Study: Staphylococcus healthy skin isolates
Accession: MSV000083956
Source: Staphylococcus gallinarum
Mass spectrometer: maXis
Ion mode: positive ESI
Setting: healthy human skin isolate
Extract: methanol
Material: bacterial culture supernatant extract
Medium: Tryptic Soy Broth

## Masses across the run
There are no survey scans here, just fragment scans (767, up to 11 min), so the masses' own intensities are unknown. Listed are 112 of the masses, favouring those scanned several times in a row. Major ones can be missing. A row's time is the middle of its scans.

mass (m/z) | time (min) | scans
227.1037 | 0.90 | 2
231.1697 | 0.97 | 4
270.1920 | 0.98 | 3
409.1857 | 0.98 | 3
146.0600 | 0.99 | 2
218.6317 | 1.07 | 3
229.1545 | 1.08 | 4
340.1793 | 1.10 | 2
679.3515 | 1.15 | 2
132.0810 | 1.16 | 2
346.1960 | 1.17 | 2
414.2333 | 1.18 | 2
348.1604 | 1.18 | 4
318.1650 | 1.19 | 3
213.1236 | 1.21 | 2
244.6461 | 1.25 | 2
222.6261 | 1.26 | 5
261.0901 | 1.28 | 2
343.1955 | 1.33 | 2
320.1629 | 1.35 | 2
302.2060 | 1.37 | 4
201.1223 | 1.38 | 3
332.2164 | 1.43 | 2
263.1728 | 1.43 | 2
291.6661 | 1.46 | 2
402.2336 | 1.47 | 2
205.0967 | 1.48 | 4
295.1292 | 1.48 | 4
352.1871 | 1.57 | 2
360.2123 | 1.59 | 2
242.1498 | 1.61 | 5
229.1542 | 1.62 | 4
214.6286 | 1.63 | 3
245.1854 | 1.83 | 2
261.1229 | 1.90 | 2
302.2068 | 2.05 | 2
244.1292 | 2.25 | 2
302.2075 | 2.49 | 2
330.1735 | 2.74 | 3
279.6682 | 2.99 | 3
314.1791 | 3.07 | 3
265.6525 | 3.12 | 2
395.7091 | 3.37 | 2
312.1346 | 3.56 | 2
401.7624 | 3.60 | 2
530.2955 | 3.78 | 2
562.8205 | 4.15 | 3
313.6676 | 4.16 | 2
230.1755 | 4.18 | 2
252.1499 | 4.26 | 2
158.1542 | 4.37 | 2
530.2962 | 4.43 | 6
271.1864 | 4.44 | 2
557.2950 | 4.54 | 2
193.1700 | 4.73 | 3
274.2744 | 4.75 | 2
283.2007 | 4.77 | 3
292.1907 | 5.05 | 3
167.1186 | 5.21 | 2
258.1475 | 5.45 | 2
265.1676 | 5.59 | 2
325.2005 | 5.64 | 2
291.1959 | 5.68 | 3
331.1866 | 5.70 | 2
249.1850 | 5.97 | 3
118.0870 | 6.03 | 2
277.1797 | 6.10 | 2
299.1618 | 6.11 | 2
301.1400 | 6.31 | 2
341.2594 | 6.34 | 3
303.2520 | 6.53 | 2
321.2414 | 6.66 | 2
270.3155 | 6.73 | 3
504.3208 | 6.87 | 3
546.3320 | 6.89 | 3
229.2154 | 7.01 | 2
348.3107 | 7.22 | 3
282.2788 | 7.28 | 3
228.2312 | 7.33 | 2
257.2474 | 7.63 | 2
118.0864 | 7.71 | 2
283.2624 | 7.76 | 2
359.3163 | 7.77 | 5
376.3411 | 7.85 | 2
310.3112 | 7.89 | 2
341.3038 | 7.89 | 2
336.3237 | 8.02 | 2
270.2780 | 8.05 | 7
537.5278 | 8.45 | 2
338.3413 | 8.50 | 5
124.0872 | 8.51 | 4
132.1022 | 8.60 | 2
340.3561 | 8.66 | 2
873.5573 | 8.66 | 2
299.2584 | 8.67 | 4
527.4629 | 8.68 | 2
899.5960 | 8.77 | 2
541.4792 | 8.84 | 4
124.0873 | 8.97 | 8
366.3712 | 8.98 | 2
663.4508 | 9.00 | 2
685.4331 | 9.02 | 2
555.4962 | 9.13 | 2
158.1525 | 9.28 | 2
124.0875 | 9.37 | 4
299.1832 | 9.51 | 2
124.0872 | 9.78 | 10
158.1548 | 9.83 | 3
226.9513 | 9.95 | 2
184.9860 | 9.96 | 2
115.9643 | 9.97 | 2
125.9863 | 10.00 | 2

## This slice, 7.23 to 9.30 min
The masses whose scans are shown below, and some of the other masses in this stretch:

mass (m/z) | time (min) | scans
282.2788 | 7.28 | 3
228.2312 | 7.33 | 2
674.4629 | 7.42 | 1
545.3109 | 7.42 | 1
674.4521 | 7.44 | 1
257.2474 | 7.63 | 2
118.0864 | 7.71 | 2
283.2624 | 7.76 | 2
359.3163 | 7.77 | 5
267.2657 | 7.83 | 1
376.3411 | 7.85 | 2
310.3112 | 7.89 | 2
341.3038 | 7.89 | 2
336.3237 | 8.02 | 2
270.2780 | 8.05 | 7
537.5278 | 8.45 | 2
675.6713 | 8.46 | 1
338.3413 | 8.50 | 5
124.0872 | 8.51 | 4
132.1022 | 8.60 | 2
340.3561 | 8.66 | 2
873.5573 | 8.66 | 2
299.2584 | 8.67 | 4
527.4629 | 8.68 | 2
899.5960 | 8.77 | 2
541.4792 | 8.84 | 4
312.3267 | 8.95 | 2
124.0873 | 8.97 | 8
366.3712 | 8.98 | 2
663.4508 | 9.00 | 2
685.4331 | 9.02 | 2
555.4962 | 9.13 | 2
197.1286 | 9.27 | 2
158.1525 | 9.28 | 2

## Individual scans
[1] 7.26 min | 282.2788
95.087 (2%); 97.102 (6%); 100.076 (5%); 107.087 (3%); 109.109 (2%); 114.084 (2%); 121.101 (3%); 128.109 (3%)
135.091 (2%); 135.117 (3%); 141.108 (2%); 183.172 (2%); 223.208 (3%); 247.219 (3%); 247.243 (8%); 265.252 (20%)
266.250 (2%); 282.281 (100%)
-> Ion formula C18H36NO+; adduct and structure open.
Peak formulas, by exact mass:
  95.087 = C7H11+
  97.102 = C7H13+
  100.076 = C5H10NO+
  107.087 = C8H11+
  121.101 = C9H13+
  135.117 = C10H15+
  183.172 = C12H23O+ (C6H13N lost)
  223.208 = C15H27O+ (C3H9N lost)
  247.243 = C18H31+ (H2O + NH3 lost)
  265.252 = C18H33O+ (NH3 lost)
  266.250 = C17H32NO+ (CH4 lost)
  282.281 = C18H36NO+ precursor

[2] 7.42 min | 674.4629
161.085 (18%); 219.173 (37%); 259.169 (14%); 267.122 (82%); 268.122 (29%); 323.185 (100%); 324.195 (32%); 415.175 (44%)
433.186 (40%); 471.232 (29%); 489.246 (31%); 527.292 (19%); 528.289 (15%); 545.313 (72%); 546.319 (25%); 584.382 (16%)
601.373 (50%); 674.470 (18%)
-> Ion formula C39H64NO8+; adduct and structure open.
Peak formulas, by exact mass:
  219.173 = C15H23O+
  259.169 = C17H23O2+
  267.122 = C14H19O5+
  323.185 = C18H27O5+
  324.195 = C21H26NO2+
  433.186 = C23H29O8+
  489.246 = C27H37O8+
  545.313 = C31H45O8+
  601.373 = C35H53O8+ (C4H11N lost)

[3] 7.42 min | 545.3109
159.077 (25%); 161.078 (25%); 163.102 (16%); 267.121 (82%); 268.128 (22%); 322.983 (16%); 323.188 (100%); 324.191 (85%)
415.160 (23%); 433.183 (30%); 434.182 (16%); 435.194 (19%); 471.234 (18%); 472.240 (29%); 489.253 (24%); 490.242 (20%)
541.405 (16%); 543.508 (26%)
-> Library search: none. Formula candidates: C32H41N4O4+, score 0.10. Precursor loses C4H8 to 489.253.

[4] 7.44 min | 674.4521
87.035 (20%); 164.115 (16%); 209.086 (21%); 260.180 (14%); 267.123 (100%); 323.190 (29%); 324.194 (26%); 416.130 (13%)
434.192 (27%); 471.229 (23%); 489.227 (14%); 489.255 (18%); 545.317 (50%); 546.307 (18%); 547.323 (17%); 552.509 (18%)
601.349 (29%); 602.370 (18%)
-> Ion formula C39H64NO8+; adduct and structure open. Likely class: Benzene and substituted derivatives. This scan alone may not settle the call.
Peak formulas, by exact mass:
  267.123 = C14H19O5+
  324.194 = C21H26NO2+
  546.307 = C30H44NO8+
  547.323 = C31H47O8+
  602.370 = C34H52NO8+ (C5H12 lost)

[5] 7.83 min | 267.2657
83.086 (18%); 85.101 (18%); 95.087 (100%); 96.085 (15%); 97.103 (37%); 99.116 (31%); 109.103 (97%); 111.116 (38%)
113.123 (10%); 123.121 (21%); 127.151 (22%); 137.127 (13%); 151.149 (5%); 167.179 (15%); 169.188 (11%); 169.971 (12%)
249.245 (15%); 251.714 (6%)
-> Ion formula C18H35O+; adduct and structure open.
Peak formulas, by exact mass:
  83.086 = C6H11+
  85.101 = C6H13+
  95.087 = C7H11+
  97.103 = C7H13+
  99.116 = C7H15+
  109.103 = C8H13+
  111.116 = C8H15+
  151.149 = C11H19+
  167.179 = C12H23+

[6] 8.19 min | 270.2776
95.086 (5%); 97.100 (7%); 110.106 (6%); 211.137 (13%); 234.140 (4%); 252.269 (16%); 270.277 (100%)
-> Ion formula C17H36NO+; adduct and structure open.
Peak formulas, by exact mass:
  95.086 = C7H11+
  97.100 = C7H13+
  252.269 = C17H34N+ (H2O lost)
  270.277 = C17H36NO+ precursor

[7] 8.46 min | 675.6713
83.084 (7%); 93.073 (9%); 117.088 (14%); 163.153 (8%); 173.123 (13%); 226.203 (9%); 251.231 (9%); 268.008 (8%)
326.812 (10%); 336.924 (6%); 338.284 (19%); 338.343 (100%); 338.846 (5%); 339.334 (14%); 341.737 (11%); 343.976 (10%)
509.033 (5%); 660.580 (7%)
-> Best ion formula, uncertain: C44H87N2O2+. This scan alone may not settle the call.
Peak formulas, by exact mass:
  83.084 = C6H11+
  338.343 = C22H44NO+
  339.334 = C21H43N2O+

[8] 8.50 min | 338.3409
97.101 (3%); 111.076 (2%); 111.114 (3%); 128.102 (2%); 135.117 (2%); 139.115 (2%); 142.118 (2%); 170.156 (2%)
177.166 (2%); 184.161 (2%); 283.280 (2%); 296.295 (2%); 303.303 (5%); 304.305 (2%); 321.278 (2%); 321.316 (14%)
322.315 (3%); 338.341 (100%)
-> Likely the lipid FA 22:1 amide (C22H43NO, [M+H]+).
Peak formulas, by exact mass:
  97.101 = C7H13+
  135.117 = C10H15+
  296.295 = C19H38NO+ (C3H6 lost)
  303.303 = C22H39+ (H2O + NH3 lost)
  321.316 = C22H41O+ (NH3 lost)
  338.341 = C22H44NO+ precursor

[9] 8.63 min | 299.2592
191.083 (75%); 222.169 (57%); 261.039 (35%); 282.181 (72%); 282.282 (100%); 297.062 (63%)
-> Best ion formula, uncertain: C18H35O3+. This scan alone may not settle the call.

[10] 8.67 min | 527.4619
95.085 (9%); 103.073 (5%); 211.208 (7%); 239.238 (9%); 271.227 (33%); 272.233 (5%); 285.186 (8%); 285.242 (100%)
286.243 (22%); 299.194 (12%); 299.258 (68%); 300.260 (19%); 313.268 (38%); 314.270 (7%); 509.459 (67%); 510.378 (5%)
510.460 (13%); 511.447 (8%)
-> Best ion formula, uncertain: C32H63O5+.
Peak formulas, by exact mass:
  95.085 = C7H11+
  239.238 = C16H31O+
  271.227 = C16H31O3+
  285.242 = C17H33O3+
  299.258 = C18H35O3+
  509.459 = C32H61O4+ (H2O lost)

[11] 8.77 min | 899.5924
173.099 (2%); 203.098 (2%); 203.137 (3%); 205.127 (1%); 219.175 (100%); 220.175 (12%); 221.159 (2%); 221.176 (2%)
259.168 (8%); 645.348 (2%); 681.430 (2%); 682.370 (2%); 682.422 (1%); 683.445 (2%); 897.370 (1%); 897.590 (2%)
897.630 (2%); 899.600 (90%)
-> Best ion formula, uncertain: C56H83O9+.
Peak formulas, by exact mass:
  219.175 = C15H23O+
  259.168 = C17H23O2+
  899.600 = C56H83O9+ precursor
Structure candidates for C56H84O10 [M+H-H2O]+, most likely first:
  CC(C)(C)c1cc(CCC(=O)OCC(CO)(COC(=O)CCc2cc(C(C)(C)C)c(O)c(C(C)(C)C)c2)COC(=O)CCc2cc(C(C)(C)C)c(O)c(C(C)(C)C)c2)cc(C(C)(C)C)c1O 0.32
  something else 0.68

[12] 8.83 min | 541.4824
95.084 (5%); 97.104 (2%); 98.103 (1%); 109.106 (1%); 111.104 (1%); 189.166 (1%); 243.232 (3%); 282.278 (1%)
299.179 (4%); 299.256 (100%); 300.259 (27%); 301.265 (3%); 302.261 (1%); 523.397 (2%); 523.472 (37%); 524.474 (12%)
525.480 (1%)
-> C33H65O5+; most likely C33H64O5 as [M+H]+. No structure assigned. Likely class: Glycerolipids.
Peak formulas, by exact mass:
  95.084 = C7H11+
  299.256 = C18H35O3+
  523.472 = C33H63O4+ (H2O lost)

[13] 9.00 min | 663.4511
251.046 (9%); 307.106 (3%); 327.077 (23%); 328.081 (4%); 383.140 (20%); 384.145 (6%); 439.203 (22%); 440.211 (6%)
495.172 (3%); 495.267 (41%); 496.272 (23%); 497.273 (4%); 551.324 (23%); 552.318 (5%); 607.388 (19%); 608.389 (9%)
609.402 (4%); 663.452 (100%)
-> Formula C42H63O4P, ion [M+H]+. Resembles Tris(2,4-di-tert-butylphenyl)phosphate (CC(C)(C)c1ccc(OP(=O)(Oc2ccc(C(C)(C)C)cc2C(C)(C)C)Oc2ccc(C(C)(C)C)cc2C(C)(C)C)c(C(C)(C)C)c1) but not peak for peak; possibly an isomer. Belongs to Organic acids and derivatives / Organic phosphoric acids and derivatives.
Peak formulas, by exact mass:
  383.140 = C22H24O4P+
  439.203 = C26H32O4P+
  495.267 = C30H40O4P+
  551.324 = C34H48O4P+
  607.388 = C38H56O4P+ (C4H8 lost)
  609.402 = C38H58O4P+ (C4H6 lost)
  663.452 = C42H64O4P+ precursor

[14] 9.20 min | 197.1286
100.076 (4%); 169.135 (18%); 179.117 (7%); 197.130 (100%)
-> C10H17N2O2+; most likely C10H16N2O2 as [M+H]+. No structure assigned.
Peak formulas, by exact mass:
  100.076 = C5H10NO+ (C5H7NO lost)
  169.135 = C9H17N2O+ (CO lost)
  179.117 = C10H15N2O+ (H2O lost)
  197.130 = C10H17N2O2+ precursor
Structure candidates for C10H16N2O2 [M+H]+, most likely first:
  CC12CNCC(C)(CN(C=O)C1)C2=O 0.10
  2-(oxolan-2-yl)-4-propan-2-yl-1,4-dihydroimidazol-5-one, CC(C)C1N=C(C2CCCO2)NC1=O 0.05
  2-(oxolan-3-yl)-4-propan-2-yl-1,4-dihydroimidazol-5-one, CC(C)C1N=C(C2CCOC2)NC1=O 0.04
  something else 0.81

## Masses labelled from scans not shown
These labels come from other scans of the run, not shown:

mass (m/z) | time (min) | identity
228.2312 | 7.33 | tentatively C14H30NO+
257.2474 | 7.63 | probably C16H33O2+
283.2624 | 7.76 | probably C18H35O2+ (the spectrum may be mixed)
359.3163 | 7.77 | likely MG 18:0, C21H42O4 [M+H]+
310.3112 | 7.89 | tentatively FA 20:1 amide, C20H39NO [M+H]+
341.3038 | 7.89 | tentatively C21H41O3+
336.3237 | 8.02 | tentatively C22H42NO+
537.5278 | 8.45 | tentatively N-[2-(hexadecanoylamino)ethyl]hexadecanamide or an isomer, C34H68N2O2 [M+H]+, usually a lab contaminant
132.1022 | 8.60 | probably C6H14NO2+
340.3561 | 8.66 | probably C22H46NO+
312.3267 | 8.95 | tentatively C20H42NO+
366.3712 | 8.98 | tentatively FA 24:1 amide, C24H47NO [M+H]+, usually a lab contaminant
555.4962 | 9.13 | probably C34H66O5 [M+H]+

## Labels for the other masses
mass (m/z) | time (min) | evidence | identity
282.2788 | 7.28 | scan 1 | C18H36NO+
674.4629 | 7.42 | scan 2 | C39H64NO8+
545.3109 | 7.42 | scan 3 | unknown
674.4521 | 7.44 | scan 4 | probably C39H64NO8+
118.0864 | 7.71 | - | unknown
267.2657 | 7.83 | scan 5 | C18H35O+
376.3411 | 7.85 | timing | probably [M+NH4]+ of the molecule that gives 359.3163 (likely MG 18:0)
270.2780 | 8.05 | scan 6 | C17H36NO+
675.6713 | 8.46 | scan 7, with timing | probably [2M+H]+ of the molecule that gives 338.3413 (likely FA 22:1 amide), usually a lab contaminant
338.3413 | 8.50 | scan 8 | likely FA 22:1 amide, C22H43NO [M+H]+, usually a lab contaminant
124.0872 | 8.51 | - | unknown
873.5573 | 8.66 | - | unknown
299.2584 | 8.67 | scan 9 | tentatively C18H35O3+
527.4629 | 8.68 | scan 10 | tentatively C32H63O5+
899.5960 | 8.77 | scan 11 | tentatively C56H83O9+
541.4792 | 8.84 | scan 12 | probably C33H64O5 [M+H]+
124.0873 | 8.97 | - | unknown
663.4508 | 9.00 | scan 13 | tentatively Tris(2,4-di-tert-butylphenyl)phosphate or an isomer, C42H63O4P [M+H]+, usually a lab contaminant
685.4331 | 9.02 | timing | probably [M+Na]+ of the molecule that gives 663.4508 (tentatively Tris(2,4-di-tert-butylphenyl)phosphate or an isomer), usually a lab contaminant
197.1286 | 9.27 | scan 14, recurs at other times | probably C10H16N2O2 [M+H]+ (perhaps background, or a peak's tail)
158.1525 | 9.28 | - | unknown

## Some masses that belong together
- At 7.77 min, 2 masses probably come from one molecule, likely MG 18:0 (C21H42O4): 359.3163 [M+H]+ and 376.3411 [M+NH4]+.
- At 8.50 min, 2 masses probably come from one molecule, likely FA 22:1 amide (C22H43NO), usually a lab contaminant: 338.3413 [M+H]+ and 675.6713 [2M+H]+.
- At 9.00 min, 2 masses probably come from one molecule, tentatively Tris(2,4-di-tert-butylphenyl)phosphate or an isomer (C42H63O4P), usually a lab contaminant: 663.4508 [M+H]+ and 685.4331 [M+Na]+.